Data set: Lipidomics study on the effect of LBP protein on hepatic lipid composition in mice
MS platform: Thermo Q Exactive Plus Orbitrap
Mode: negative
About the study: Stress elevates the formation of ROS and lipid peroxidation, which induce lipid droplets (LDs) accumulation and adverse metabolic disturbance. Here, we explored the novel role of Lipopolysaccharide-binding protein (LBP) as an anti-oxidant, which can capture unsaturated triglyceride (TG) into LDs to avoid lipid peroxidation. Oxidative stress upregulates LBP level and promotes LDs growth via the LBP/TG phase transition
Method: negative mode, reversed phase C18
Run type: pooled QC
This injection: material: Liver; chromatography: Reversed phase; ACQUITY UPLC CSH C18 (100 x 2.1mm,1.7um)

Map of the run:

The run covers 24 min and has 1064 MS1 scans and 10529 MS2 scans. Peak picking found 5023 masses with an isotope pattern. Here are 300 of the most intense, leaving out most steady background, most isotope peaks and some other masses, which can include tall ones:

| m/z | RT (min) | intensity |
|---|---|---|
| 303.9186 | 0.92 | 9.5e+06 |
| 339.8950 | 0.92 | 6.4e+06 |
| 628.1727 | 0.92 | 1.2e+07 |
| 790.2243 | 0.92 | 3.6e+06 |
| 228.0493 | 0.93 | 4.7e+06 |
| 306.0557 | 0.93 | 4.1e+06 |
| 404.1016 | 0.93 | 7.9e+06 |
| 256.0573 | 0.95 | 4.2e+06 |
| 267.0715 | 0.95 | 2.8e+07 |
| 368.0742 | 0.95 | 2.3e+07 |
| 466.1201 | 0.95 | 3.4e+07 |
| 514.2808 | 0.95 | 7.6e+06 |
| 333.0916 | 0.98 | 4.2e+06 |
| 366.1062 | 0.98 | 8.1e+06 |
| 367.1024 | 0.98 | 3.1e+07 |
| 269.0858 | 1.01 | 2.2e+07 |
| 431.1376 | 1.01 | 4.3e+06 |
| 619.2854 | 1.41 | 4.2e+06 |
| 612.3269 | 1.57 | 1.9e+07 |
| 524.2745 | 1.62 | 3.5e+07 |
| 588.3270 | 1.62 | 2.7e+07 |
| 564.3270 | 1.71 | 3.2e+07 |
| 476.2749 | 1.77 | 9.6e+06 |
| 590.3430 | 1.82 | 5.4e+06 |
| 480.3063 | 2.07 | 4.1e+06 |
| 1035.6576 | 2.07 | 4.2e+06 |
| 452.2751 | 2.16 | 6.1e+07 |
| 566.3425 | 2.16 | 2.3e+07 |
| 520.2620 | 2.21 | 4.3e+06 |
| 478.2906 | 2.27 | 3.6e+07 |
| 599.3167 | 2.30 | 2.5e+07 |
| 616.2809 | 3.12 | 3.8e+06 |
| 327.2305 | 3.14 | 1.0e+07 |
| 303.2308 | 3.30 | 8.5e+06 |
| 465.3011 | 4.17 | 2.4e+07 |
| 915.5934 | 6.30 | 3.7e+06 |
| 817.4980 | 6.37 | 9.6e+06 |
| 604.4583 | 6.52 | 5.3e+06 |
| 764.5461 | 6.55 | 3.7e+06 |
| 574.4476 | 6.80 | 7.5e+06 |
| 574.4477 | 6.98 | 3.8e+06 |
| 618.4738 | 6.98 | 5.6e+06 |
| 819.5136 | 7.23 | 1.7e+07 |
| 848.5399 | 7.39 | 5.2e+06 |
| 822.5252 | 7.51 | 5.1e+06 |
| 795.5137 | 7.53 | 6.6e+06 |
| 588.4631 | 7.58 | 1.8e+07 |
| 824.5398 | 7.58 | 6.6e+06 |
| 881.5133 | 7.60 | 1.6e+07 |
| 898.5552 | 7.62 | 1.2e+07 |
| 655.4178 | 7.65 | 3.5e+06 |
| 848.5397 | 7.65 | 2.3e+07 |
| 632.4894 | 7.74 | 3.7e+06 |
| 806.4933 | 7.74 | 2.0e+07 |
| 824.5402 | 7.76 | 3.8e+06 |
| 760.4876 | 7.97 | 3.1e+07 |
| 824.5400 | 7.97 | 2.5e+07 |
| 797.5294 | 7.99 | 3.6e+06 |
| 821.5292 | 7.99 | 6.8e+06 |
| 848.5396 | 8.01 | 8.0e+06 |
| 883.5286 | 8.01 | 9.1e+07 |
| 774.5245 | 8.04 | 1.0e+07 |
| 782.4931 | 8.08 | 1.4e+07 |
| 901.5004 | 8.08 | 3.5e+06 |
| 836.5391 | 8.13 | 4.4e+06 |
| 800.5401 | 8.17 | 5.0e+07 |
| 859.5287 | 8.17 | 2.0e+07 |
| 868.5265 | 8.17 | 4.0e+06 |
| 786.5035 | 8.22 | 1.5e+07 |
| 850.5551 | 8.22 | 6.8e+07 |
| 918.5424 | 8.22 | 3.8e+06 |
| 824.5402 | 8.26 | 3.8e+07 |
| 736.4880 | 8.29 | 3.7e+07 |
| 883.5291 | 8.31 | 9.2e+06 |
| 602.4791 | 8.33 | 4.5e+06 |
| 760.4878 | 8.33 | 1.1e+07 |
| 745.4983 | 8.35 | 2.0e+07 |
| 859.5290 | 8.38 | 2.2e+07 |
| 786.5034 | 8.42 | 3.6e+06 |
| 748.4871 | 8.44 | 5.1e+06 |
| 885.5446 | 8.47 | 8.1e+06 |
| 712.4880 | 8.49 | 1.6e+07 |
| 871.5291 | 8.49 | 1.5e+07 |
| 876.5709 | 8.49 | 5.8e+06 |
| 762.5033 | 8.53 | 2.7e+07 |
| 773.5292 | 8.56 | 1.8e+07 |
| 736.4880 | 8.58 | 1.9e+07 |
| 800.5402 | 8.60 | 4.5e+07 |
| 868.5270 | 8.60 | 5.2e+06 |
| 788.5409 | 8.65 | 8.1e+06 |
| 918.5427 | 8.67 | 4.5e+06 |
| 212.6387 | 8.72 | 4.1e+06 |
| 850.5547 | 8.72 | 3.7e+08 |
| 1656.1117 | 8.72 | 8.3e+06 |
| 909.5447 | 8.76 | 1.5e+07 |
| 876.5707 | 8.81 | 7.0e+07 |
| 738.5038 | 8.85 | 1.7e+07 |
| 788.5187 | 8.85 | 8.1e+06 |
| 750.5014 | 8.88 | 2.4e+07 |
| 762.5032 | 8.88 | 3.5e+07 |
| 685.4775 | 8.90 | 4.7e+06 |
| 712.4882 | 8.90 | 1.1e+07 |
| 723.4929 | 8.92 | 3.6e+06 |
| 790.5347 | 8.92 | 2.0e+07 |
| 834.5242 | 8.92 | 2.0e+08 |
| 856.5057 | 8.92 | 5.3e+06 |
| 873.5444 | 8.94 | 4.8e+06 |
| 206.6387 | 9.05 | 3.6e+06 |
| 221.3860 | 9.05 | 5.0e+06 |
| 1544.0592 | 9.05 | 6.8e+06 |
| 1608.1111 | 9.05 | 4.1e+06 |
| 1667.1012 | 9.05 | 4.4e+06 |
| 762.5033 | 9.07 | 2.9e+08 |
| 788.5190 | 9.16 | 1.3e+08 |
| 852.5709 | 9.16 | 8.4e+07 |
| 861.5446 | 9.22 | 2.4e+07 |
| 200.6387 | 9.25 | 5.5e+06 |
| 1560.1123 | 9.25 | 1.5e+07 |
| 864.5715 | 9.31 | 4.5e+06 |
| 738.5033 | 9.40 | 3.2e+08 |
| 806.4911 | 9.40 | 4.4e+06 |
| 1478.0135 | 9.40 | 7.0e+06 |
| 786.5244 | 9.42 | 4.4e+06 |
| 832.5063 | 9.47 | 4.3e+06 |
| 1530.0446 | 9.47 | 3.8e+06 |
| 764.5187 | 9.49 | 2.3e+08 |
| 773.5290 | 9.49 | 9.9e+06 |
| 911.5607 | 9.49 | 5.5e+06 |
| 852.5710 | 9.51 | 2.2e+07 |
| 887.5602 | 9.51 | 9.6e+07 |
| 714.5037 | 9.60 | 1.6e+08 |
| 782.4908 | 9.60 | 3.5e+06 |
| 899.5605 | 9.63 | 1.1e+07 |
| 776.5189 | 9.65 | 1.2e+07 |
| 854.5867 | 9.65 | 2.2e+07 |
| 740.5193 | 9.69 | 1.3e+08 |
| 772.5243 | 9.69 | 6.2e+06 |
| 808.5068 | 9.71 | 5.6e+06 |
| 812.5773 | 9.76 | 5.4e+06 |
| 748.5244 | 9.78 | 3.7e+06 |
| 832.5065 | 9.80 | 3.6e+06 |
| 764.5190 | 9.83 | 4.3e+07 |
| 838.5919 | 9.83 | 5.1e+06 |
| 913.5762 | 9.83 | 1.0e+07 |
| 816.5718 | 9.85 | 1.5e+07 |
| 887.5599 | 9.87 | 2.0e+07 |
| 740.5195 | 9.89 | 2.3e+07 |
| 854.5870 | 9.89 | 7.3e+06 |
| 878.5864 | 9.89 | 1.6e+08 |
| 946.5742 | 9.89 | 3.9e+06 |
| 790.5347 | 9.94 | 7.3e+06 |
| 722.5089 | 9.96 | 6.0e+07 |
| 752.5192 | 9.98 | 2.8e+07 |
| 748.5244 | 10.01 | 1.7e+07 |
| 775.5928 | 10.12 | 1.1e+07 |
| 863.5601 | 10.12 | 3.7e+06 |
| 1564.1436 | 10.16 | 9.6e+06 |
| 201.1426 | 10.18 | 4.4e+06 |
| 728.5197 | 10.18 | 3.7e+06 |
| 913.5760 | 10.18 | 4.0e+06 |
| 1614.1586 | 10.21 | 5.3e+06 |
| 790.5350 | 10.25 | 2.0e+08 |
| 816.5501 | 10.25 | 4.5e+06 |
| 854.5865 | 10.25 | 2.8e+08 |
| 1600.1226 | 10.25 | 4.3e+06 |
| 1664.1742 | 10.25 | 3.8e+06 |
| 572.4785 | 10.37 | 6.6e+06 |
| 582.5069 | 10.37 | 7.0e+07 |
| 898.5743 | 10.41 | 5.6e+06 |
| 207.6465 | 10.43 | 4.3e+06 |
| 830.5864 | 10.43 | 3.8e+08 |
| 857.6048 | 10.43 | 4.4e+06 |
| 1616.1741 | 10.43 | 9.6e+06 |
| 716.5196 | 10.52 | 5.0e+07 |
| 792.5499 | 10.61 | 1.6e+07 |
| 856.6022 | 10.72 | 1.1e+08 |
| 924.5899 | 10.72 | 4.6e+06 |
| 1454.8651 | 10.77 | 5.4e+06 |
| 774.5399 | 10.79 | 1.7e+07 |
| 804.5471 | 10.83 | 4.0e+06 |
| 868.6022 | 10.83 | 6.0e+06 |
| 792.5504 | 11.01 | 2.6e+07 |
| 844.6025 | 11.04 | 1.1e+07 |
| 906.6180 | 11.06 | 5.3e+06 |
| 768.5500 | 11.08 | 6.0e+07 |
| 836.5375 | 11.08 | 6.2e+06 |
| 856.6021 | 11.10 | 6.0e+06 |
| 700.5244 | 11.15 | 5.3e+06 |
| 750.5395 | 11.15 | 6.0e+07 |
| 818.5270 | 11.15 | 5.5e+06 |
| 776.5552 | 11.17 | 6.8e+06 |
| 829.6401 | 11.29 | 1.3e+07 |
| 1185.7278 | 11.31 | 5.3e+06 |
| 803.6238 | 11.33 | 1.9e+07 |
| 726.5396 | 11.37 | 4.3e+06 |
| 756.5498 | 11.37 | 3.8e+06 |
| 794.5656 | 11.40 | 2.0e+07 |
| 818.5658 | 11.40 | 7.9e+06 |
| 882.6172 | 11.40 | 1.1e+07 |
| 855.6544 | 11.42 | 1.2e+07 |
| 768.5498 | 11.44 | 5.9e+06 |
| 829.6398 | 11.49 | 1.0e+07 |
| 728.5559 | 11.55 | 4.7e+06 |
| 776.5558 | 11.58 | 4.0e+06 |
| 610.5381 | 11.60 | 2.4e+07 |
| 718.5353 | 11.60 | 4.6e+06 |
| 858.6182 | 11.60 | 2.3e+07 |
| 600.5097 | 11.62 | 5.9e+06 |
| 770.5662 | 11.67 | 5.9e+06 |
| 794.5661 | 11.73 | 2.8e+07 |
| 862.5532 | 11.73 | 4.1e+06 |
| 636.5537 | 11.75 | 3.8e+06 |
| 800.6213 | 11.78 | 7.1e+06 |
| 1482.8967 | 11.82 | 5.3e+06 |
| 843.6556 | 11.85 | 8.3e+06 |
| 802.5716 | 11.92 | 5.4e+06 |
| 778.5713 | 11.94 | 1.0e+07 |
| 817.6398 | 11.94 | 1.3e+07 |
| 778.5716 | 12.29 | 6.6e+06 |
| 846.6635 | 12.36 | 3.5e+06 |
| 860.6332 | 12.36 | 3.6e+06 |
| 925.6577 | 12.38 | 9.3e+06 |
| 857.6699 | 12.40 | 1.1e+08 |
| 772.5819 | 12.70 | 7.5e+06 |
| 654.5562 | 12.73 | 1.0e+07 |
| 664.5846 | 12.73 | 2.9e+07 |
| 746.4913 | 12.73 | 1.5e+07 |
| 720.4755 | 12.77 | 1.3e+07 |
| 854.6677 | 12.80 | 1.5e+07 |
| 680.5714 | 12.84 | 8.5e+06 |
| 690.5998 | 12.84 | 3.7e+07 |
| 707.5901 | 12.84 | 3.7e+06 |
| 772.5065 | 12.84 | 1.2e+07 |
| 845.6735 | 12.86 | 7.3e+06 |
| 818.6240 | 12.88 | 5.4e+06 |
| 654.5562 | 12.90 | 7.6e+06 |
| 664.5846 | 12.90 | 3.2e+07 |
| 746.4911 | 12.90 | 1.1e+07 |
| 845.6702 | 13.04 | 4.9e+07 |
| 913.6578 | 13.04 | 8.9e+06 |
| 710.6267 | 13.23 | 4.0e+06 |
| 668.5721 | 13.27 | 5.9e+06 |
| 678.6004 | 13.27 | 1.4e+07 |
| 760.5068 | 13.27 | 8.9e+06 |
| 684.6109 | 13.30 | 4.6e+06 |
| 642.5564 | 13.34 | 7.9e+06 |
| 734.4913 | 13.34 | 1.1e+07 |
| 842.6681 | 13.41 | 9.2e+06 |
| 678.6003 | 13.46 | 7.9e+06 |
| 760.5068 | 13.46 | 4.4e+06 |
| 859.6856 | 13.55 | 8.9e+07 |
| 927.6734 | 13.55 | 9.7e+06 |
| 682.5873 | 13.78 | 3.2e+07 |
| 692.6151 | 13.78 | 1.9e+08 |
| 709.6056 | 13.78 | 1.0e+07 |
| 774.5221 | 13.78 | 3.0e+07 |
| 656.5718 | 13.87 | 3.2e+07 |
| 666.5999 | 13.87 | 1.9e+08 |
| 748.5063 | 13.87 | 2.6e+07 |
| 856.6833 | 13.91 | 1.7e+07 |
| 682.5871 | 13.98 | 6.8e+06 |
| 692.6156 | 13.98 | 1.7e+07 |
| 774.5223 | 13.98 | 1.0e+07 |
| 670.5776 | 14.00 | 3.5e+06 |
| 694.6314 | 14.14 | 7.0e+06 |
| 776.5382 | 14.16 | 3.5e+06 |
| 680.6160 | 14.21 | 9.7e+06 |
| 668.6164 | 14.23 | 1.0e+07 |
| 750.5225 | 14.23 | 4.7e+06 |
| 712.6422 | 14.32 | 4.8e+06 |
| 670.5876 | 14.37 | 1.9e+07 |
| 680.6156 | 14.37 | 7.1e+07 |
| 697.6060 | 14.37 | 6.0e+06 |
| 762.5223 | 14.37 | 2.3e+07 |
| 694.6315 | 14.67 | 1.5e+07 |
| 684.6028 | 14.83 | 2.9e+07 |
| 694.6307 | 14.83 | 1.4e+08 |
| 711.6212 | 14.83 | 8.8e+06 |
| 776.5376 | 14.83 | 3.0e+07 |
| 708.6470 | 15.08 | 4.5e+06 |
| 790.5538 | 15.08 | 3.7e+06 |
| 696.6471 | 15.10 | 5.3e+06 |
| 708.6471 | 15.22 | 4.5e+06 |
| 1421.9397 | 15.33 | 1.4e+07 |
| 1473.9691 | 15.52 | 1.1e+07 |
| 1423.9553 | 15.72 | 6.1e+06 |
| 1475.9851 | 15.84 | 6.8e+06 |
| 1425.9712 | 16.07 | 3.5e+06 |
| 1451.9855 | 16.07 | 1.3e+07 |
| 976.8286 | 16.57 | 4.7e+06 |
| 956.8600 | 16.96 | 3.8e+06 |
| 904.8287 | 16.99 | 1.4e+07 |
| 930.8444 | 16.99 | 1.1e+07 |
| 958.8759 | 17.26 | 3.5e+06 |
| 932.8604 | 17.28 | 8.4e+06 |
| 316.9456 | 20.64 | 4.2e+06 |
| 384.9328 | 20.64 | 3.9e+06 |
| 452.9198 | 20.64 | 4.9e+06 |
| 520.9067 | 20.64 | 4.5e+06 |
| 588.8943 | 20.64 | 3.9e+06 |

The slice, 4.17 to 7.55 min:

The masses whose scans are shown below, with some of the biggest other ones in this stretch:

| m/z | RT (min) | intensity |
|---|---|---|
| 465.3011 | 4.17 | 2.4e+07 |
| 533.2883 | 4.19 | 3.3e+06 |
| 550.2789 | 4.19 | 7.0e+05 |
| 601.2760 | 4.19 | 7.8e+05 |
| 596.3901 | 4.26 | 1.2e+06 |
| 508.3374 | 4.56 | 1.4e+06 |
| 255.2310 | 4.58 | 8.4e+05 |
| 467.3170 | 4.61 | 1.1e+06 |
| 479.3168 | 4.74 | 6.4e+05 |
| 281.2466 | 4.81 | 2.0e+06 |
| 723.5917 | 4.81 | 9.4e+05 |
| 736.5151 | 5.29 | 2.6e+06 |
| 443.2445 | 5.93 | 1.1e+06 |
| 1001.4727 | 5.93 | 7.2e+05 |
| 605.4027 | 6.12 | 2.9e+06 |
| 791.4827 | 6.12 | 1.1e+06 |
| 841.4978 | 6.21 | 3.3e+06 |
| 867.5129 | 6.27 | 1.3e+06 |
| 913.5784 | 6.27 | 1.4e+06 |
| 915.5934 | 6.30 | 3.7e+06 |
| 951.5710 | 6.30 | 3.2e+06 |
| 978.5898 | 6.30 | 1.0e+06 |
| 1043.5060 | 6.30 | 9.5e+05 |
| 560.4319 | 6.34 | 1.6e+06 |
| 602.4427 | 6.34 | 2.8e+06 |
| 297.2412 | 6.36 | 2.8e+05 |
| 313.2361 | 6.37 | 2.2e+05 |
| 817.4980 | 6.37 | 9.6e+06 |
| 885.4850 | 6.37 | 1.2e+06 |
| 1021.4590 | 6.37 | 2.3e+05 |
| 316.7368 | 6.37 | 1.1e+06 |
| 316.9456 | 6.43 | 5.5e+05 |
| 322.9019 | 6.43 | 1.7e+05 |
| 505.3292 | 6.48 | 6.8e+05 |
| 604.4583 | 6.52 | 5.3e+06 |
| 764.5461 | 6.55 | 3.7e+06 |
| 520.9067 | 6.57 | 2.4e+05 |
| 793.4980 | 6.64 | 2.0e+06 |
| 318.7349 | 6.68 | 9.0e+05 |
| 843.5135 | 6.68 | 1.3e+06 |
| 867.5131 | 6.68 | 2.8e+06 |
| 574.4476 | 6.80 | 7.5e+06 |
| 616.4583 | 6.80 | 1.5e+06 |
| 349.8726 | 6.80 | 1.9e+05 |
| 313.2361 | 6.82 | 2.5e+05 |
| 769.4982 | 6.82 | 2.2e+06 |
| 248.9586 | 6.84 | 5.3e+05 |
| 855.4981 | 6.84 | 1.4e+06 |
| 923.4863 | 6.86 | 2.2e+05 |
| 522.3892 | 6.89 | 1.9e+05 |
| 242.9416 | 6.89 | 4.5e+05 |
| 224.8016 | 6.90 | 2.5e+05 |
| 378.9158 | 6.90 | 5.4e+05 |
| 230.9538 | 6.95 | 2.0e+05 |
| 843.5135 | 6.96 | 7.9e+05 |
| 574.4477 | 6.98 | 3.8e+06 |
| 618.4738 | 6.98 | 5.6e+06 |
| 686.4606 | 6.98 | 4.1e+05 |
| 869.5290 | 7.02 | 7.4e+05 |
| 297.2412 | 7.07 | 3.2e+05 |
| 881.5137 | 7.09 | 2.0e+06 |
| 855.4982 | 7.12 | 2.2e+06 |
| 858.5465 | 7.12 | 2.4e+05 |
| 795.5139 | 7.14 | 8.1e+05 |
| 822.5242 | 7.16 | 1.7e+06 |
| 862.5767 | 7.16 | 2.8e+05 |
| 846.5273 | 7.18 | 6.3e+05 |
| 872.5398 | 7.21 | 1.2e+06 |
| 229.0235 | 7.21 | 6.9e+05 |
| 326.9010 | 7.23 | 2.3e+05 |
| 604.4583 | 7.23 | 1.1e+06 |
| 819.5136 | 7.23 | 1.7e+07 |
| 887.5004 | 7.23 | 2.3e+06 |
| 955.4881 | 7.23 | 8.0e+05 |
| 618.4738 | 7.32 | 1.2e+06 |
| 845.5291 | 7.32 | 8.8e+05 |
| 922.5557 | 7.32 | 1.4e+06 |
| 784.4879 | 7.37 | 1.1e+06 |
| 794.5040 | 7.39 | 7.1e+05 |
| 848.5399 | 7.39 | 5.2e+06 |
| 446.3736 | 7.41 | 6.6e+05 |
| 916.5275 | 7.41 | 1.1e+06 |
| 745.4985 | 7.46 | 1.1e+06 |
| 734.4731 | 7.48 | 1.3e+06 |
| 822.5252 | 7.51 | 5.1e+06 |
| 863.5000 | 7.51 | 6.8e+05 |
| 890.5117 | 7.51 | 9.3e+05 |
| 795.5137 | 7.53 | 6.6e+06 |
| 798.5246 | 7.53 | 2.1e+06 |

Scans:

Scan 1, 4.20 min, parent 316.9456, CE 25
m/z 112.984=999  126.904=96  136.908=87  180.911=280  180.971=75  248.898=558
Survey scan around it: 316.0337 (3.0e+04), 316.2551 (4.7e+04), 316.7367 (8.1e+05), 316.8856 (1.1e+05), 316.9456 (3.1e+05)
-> Likely inorganic or metal-containing ion. The spectrum may be mixed.

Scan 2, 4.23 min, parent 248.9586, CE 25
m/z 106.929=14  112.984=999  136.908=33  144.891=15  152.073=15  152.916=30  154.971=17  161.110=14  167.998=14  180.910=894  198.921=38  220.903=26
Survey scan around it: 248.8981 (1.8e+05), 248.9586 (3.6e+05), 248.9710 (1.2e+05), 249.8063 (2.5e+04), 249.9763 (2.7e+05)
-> Likely inorganic or metal-containing ion.

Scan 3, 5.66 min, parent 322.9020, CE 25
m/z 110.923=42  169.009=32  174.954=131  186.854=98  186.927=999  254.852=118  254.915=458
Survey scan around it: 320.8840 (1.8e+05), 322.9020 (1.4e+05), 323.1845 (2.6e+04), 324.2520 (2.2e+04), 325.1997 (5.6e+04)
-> Likely inorganic or metal-containing ion.

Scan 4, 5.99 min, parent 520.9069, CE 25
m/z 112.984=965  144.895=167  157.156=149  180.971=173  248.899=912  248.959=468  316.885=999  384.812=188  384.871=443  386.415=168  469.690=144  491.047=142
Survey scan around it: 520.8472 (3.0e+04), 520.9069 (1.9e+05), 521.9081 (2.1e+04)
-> Likely inorganic or metal-containing ion.

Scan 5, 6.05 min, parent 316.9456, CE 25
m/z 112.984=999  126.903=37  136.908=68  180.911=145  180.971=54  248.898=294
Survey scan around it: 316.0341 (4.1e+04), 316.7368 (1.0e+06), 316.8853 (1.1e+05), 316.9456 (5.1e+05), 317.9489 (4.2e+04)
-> Likely inorganic or metal-containing ion. The spectrum may be mixed.

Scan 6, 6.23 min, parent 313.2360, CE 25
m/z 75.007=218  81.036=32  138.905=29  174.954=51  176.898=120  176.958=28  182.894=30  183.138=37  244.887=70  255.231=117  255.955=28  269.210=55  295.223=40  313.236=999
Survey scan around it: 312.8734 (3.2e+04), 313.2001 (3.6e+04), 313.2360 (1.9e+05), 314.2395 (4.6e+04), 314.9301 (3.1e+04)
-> Best ion formula, uncertain: C18H33O4-.

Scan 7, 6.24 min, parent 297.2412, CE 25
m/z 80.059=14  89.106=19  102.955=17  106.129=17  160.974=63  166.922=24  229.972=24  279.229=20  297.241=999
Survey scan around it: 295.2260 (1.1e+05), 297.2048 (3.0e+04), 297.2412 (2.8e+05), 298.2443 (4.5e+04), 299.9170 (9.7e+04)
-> Composition C18H33O3-; not identified further. A better scan would help confirm this.

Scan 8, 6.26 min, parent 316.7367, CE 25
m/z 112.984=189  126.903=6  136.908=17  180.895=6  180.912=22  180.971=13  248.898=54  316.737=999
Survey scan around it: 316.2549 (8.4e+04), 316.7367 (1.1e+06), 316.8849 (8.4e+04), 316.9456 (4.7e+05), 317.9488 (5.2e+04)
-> Likely inorganic or metal-containing ion.

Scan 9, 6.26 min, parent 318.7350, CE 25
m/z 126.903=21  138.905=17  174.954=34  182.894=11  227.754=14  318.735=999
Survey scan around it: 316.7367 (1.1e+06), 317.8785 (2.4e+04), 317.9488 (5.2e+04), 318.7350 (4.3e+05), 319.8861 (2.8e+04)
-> Likely inorganic or metal-containing ion.

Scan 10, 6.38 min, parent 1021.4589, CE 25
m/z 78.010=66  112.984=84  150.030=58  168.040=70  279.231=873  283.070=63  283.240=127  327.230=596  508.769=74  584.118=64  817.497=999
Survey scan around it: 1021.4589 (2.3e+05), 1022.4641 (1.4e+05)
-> No formula scored well. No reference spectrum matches.

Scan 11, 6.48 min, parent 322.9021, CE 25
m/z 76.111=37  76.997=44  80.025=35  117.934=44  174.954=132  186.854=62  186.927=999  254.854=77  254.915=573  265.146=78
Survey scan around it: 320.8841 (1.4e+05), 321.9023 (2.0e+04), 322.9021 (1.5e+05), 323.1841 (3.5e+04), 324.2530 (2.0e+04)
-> Likely inorganic or metal-containing ion.

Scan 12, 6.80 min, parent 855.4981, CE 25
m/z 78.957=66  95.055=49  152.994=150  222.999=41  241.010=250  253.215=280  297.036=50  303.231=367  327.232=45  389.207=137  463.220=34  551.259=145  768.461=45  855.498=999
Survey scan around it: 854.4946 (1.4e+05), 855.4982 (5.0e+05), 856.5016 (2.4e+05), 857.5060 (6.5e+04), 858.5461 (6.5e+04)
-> phosphatidylinositol; PI 16:1_20:4; C45H77O13P; [M-H]-. Chain lengths come from the fragments; sn-positions and double-bond positions are open.
Annotated peaks: m/z 152.994 C3H6O5P-; m/z 222.999 C6H8O7P-; m/z 241.010 C6H10O8P-; m/z 253.215 C16H29O2-; m/z 297.036 C9H14O9P-; m/z 303.231 C20H31O2-; m/z 389.207 C19H34O6P-; m/z 551.259 C25H44O11P-; m/z 855.498 C45H76O13P- (precursor)

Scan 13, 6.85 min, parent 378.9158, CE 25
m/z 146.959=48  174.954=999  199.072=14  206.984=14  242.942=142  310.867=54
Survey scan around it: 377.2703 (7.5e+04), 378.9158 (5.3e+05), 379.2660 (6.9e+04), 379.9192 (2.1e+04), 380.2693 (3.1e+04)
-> Likely inorganic or metal-containing ion.

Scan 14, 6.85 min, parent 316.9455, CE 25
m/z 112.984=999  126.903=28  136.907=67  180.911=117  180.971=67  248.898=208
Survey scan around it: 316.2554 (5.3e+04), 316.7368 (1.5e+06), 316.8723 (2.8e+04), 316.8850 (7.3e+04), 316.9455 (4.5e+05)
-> Likely inorganic or metal-containing ion. The spectrum may be mixed.

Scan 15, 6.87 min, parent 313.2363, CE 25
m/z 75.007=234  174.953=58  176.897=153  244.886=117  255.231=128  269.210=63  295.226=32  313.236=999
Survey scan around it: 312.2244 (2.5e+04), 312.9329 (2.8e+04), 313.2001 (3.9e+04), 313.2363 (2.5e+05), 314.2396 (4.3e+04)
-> Best ion formula, uncertain: C18H33O4-.

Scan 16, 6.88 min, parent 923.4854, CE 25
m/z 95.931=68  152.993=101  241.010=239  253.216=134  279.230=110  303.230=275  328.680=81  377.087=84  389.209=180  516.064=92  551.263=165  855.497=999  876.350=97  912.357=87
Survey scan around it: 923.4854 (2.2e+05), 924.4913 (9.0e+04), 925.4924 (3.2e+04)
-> Elutes with scan 12, and together they fit one molecule, C45H77O13P, as [M-H]- there and [M-H+HCOONa]- here. Tentatively the lipid PI 36:5 (C45H77O13P, [M-H+HCOONa]-). Another ion of the same compound would help confirm this.
Annotated peaks: m/z 253.216 C16H29O2-; m/z 279.230 C18H31O2-; m/z 303.230 C20H31O2-; m/z 389.209 C26H29O3-; m/z 855.497 C45H76O13P- loss of CHNaO2

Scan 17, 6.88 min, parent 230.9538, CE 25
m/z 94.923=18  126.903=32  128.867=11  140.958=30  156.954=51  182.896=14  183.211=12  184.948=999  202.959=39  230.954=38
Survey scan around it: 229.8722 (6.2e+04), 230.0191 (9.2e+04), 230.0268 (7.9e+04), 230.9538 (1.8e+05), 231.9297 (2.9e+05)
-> Likely inorganic or metal-containing ion.

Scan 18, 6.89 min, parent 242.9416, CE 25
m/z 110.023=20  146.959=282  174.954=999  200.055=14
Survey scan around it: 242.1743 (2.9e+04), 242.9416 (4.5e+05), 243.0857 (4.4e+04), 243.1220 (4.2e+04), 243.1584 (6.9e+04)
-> Likely inorganic or metal-containing ion. A better scan would help confirm this.

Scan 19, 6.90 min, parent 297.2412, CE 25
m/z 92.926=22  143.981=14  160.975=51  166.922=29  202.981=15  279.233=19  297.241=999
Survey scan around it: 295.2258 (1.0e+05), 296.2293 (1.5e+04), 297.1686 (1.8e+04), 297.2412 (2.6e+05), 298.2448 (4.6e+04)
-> Best ion formula, uncertain: C18H33O3-.

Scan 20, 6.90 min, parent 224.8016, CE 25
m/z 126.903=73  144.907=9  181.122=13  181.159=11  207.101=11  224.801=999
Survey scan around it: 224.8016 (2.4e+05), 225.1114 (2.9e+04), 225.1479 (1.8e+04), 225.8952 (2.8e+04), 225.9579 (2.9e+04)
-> Likely inorganic or metal-containing ion. A better scan would help confirm this.

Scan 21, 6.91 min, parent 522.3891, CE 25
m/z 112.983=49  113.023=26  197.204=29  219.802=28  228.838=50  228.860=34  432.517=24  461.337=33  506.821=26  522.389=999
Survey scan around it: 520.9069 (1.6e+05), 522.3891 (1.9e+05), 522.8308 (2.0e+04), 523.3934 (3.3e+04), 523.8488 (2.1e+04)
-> Best ion formula, uncertain: C27H57NO6P-. A better scan would help confirm this.

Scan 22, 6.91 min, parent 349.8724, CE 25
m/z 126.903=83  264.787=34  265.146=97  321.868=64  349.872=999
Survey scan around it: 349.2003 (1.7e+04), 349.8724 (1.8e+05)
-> Likely inorganic or metal-containing ion. A better scan would help confirm this.

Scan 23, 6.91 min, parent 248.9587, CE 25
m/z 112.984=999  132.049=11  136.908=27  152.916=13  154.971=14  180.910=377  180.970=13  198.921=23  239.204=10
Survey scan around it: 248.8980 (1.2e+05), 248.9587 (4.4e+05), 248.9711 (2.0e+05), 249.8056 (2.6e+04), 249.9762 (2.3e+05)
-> Best ion formula, uncertain: C10H2O6P-. Possibly formed in the source. Some main peaks are unassigned, so the spectrum may be mixed.

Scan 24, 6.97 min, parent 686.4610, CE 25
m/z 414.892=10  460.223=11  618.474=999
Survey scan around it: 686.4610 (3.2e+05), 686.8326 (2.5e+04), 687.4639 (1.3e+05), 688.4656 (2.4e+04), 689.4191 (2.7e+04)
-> Best ion formula, uncertain: C35H69NNaO8S-. Another ion of the same compound would help confirm this.
Annotated peaks: m/z 618.474 C34H68NO6S- loss of CHNaO2

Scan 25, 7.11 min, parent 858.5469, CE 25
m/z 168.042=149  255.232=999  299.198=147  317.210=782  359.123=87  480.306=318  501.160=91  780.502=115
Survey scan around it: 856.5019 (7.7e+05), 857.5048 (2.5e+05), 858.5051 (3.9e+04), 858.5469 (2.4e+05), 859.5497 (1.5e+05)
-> Tentatively the lipid PC 36:4;O2 (C44H80NO10P, [M+HCOO]-).
Annotated peaks: m/z 168.042 C4H11NO4P-; m/z 255.232 C16H31O2-; m/z 317.210 C20H29O3-; m/z 359.123 C16H24O7P-; m/z 480.306 C23H47NO7P-

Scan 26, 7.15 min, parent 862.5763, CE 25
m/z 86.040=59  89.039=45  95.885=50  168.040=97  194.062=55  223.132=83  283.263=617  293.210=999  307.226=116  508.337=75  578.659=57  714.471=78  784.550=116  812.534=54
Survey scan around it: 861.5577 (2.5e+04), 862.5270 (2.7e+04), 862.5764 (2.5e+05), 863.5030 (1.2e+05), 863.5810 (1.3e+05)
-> Tentatively the lipid PC 36:2;O2 (C44H84NO10P, [M+HCOO]-).
Annotated peaks: m/z 89.039 C7H5-; m/z 223.132 C13H19O3-; m/z 283.263 C18H35O2-; m/z 293.210 C18H29O3-; m/z 307.226 C19H31O3-; m/z 508.337 C25H51NO7P-

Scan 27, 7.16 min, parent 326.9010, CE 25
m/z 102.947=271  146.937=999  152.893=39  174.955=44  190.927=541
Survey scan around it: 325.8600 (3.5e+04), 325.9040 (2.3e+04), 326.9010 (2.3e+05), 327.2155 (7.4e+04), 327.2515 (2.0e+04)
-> Likely inorganic or metal-containing ion.

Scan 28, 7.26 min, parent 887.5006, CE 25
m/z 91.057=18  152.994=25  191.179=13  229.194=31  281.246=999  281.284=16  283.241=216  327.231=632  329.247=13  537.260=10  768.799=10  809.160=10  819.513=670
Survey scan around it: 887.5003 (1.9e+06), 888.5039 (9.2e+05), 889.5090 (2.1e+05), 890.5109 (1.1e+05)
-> Best ion formula, uncertain: C47H77NaO12P-.
Annotated peaks: m/z 281.246 C18H33O2-; m/z 283.241 C21H31-; m/z 327.231 C22H31O2-; m/z 819.513 C46H76O10P- loss of CHNaO2

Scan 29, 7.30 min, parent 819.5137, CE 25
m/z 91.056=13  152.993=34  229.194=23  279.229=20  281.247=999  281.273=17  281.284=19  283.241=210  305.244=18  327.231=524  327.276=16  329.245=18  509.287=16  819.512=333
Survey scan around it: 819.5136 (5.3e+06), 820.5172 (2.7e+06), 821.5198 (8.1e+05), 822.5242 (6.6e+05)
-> Lipid: PG 18:1_22:6 (C46H77O10P, [M-H]-). Chain lengths come from the fragments; sn-positions and double-bond positions are open.
Annotated peaks: m/z 281.247 C18H33O2-; m/z 283.241 C21H31-; m/z 327.231 C22H31O2-; m/z 819.512 C46H76O10P- (precursor)

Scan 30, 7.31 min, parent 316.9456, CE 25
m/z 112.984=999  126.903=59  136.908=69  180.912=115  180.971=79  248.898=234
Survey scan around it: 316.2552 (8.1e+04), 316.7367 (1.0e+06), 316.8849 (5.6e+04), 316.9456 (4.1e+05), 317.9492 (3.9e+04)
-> Likely inorganic or metal-containing ion. The spectrum may be mixed.

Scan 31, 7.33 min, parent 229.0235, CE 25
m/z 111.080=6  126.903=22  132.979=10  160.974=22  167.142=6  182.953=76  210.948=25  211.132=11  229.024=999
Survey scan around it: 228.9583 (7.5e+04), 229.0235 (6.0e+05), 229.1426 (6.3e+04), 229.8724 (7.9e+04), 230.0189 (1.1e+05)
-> Likely inorganic or metal-containing ion.

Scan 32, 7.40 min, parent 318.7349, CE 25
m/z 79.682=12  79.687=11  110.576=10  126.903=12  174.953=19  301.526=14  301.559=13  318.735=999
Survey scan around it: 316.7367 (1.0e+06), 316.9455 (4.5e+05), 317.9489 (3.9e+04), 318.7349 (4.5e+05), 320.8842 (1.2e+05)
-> Likely inorganic or metal-containing ion. A better scan would help confirm this.

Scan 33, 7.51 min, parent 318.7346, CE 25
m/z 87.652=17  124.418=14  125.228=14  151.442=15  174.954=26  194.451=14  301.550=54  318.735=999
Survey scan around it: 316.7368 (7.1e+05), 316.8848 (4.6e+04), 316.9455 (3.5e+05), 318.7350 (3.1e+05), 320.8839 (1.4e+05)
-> Likely inorganic or metal-containing ion. A better scan would help confirm this.

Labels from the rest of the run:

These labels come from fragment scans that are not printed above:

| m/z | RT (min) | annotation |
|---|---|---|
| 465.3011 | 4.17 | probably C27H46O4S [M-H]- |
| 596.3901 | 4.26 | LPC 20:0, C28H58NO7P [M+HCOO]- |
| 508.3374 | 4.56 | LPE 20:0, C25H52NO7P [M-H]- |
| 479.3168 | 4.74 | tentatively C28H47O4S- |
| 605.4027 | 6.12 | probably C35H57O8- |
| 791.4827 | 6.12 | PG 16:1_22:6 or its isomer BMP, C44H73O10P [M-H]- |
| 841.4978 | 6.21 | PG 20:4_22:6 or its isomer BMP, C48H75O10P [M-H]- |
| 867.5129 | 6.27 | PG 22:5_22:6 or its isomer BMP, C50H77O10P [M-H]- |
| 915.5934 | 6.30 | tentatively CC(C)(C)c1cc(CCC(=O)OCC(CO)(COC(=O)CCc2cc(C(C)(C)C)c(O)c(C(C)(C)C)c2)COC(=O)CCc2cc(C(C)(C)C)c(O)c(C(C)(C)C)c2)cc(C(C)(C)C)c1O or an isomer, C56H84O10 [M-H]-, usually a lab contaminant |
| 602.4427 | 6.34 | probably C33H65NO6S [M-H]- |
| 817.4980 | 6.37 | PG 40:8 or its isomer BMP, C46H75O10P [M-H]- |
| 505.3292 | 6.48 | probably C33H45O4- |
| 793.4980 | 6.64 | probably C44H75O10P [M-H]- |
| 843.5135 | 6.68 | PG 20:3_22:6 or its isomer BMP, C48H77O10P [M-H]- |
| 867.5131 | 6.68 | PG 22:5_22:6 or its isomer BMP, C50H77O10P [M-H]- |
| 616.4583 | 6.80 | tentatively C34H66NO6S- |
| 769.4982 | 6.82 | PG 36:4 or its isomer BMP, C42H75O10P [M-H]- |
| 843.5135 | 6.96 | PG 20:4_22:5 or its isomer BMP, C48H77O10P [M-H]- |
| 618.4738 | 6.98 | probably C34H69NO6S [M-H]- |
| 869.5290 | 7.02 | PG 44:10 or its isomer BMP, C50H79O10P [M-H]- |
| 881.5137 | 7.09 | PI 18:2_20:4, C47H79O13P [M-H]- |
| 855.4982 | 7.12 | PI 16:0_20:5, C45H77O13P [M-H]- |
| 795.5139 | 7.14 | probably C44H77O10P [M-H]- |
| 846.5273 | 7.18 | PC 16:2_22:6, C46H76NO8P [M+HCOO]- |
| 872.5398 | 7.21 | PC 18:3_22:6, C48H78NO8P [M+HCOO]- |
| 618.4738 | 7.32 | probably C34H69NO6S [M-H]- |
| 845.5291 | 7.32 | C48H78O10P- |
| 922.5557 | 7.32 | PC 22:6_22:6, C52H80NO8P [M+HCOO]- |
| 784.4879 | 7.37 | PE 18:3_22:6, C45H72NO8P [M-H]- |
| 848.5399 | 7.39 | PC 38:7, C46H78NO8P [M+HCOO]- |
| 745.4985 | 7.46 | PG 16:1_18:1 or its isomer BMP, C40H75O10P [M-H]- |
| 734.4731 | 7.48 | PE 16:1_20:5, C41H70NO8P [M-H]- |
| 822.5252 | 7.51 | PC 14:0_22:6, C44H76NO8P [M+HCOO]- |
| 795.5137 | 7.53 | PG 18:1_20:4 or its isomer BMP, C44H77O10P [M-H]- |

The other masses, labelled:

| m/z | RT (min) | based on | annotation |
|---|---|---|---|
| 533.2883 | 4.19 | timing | probably [M-H+HCOONa]- of the molecule that gives 465.3011 (C27H46O4S) |
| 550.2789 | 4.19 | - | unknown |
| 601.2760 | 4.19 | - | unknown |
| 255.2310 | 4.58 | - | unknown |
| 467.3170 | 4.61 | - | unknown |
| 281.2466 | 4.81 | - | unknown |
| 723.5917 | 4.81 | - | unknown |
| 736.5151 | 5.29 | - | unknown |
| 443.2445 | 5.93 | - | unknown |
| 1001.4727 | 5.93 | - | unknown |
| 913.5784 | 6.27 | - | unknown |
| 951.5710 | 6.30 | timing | probably [M+Cl]- of the molecule that gives 915.5934 (C56H84O10), usually a lab contaminant |
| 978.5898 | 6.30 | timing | probably [M+NO3]- of the molecule that gives 915.5934 (C56H84O10), usually a lab contaminant |
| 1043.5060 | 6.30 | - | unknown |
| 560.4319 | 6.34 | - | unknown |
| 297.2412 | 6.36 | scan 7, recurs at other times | probably C18H33O3- (perhaps background, or a peak's tail) |
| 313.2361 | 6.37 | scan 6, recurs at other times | tentatively C18H33O4- (perhaps background, or a peak's tail) |
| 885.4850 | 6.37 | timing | probably [M-H+HCOONa]- of the molecule that gives 817.4980 (PG 40:8 or its isomer BMP) |
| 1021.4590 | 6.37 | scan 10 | unknown |
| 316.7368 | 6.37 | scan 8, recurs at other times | probably an inorganic or metal-containing ion (perhaps background, or a peak's tail) |
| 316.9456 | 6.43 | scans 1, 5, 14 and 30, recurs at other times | probably an inorganic or metal-containing ion (perhaps background, or a peak's tail) |
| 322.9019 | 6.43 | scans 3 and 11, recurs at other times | probably an inorganic or metal-containing ion (perhaps background, or a peak's tail) |
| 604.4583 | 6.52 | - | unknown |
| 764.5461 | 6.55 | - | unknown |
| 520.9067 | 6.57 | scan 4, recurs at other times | probably an inorganic or metal-containing ion (perhaps background, or a peak's tail) |
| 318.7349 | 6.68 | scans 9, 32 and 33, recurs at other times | probably an inorganic or metal-containing ion (perhaps background, or a peak's tail) |
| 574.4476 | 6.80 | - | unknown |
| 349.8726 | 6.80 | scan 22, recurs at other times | probably an inorganic or metal-containing ion (perhaps background, or a peak's tail) |
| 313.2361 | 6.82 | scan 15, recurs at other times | tentatively C18H33O4- (perhaps background, or a peak's tail) |
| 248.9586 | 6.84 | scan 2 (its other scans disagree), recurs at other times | probably an inorganic or metal-containing ion (perhaps background, or a peak's tail) |
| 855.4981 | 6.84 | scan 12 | PI 16:1_20:4, C45H77O13P [M-H]- |
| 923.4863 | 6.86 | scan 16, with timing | probably [M-H+HCOONa]- of the molecule that gives 855.4981 (PI 16:1_20:4) |
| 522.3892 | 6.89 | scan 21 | tentatively C27H57NO6P- |
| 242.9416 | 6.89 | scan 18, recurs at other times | probably an inorganic or metal-containing ion (perhaps background, or a peak's tail) |
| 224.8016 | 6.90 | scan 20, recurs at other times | probably an inorganic or metal-containing ion (perhaps background, or a peak's tail) |
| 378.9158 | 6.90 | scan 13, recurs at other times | probably an inorganic or metal-containing ion (perhaps background, or a peak's tail) |
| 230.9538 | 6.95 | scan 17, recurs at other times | probably an inorganic or metal-containing ion (perhaps background, or a peak's tail) |
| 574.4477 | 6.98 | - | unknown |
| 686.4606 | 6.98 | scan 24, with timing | probably [M-H+HCOONa]- of the molecule that gives 618.4738 (C34H69NO6S) |
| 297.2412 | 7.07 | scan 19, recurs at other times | tentatively C18H33O3- (perhaps background, or a peak's tail) |
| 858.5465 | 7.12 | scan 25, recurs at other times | tentatively PC 36:4;O2, C44H80NO10P [M+HCOO]- (perhaps background, or a peak's tail) |
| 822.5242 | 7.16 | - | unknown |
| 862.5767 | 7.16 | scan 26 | tentatively PC 36:2;O2, C44H84NO10P [M+HCOO]- |
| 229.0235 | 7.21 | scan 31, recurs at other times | probably an inorganic or metal-containing ion (perhaps background, or a peak's tail) |
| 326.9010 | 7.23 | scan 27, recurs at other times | probably an inorganic or metal-containing ion (perhaps background, or a peak's tail) |
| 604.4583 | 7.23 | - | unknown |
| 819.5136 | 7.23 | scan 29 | PG 18:1_22:6 or its isomer BMP, C46H77O10P [M-H]- |
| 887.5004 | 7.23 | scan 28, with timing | probably [M-H+HCOONa]- of the molecule that gives 819.5136 (PG 18:1_22:6 or its isomer BMP) |
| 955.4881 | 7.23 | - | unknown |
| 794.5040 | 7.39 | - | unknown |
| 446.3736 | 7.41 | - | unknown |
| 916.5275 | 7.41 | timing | probably [M+HCOO+HCOONa]- of the molecule that gives 848.5399 (PC 38:7) |
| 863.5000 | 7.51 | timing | probably [M-H+HCOONa]- of the molecule that gives 795.5137 (PG 18:1_20:4 or its isomer BMP) |
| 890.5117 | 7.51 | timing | probably [M+HCOO+HCOONa]- of the molecule that gives 822.5252 (PC 14:0_22:6) |
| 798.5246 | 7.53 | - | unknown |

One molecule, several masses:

- At 4.17 min, 2 masses probably come from one molecule, C27H46O4S: 465.3011 [M-H]- and 533.2883 [M-H+HCOONa]-.
- At 6.30 min, 3 masses probably come from one molecule, tentatively CC(C)(C)c1cc(CCC(=O)OCC(CO)(COC(=O)CCc2cc(C(C)(C)C)c(O)c(C(C)(C)C)c2)COC(=O)CCc2cc(C(C)(C)C)c(O)c(C(C)(C)C)c2)cc(C(C)(C)C)c1O or an isomer (C56H84O10), usually a lab contaminant: 915.5934 [M-H]-, 951.5710 [M+Cl]- and 978.5898 [M+NO3]-.
- At 6.37 min, 2 masses probably come from one molecule, PG 40:8 or its isomer BMP (C46H75O10P): 817.4980 [M-H]- and 885.4850 [M-H+HCOONa]-.
- At 6.84 min, 2 masses probably come from one molecule, PI 16:1_20:4 (C45H77O13P): 855.4981 [M-H]- and 923.4863 [M-H+HCOONa]-.
- At 6.98 min, 2 masses probably come from one molecule, C34H69NO6S: 618.4738 [M-H]- and 686.4606 [M-H+HCOONa]-.
- At 7.23 min, 2 masses probably come from one molecule, PG 18:1_22:6 or its isomer BMP (C46H77O10P): 819.5136 [M-H]- and 887.5004 [M-H+HCOONa]-.
- At 7.39 min, 2 masses probably come from one molecule, PC 38:7 (C46H78NO8P): 848.5399 [M+HCOO]- and 916.5275 [M+HCOO+HCOONa]-.
- At 7.51 min, 2 masses probably come from one molecule, PC 14:0_22:6 (C44H76NO8P): 822.5252 [M+HCOO]- and 890.5117 [M+HCOO+HCOONa]-.
- At 7.53 min, 2 masses probably come from one molecule, PG 18:1_20:4 or its isomer BMP (C44H77O10P): 795.5137 [M-H]- and 863.5000 [M-H+HCOONa]-.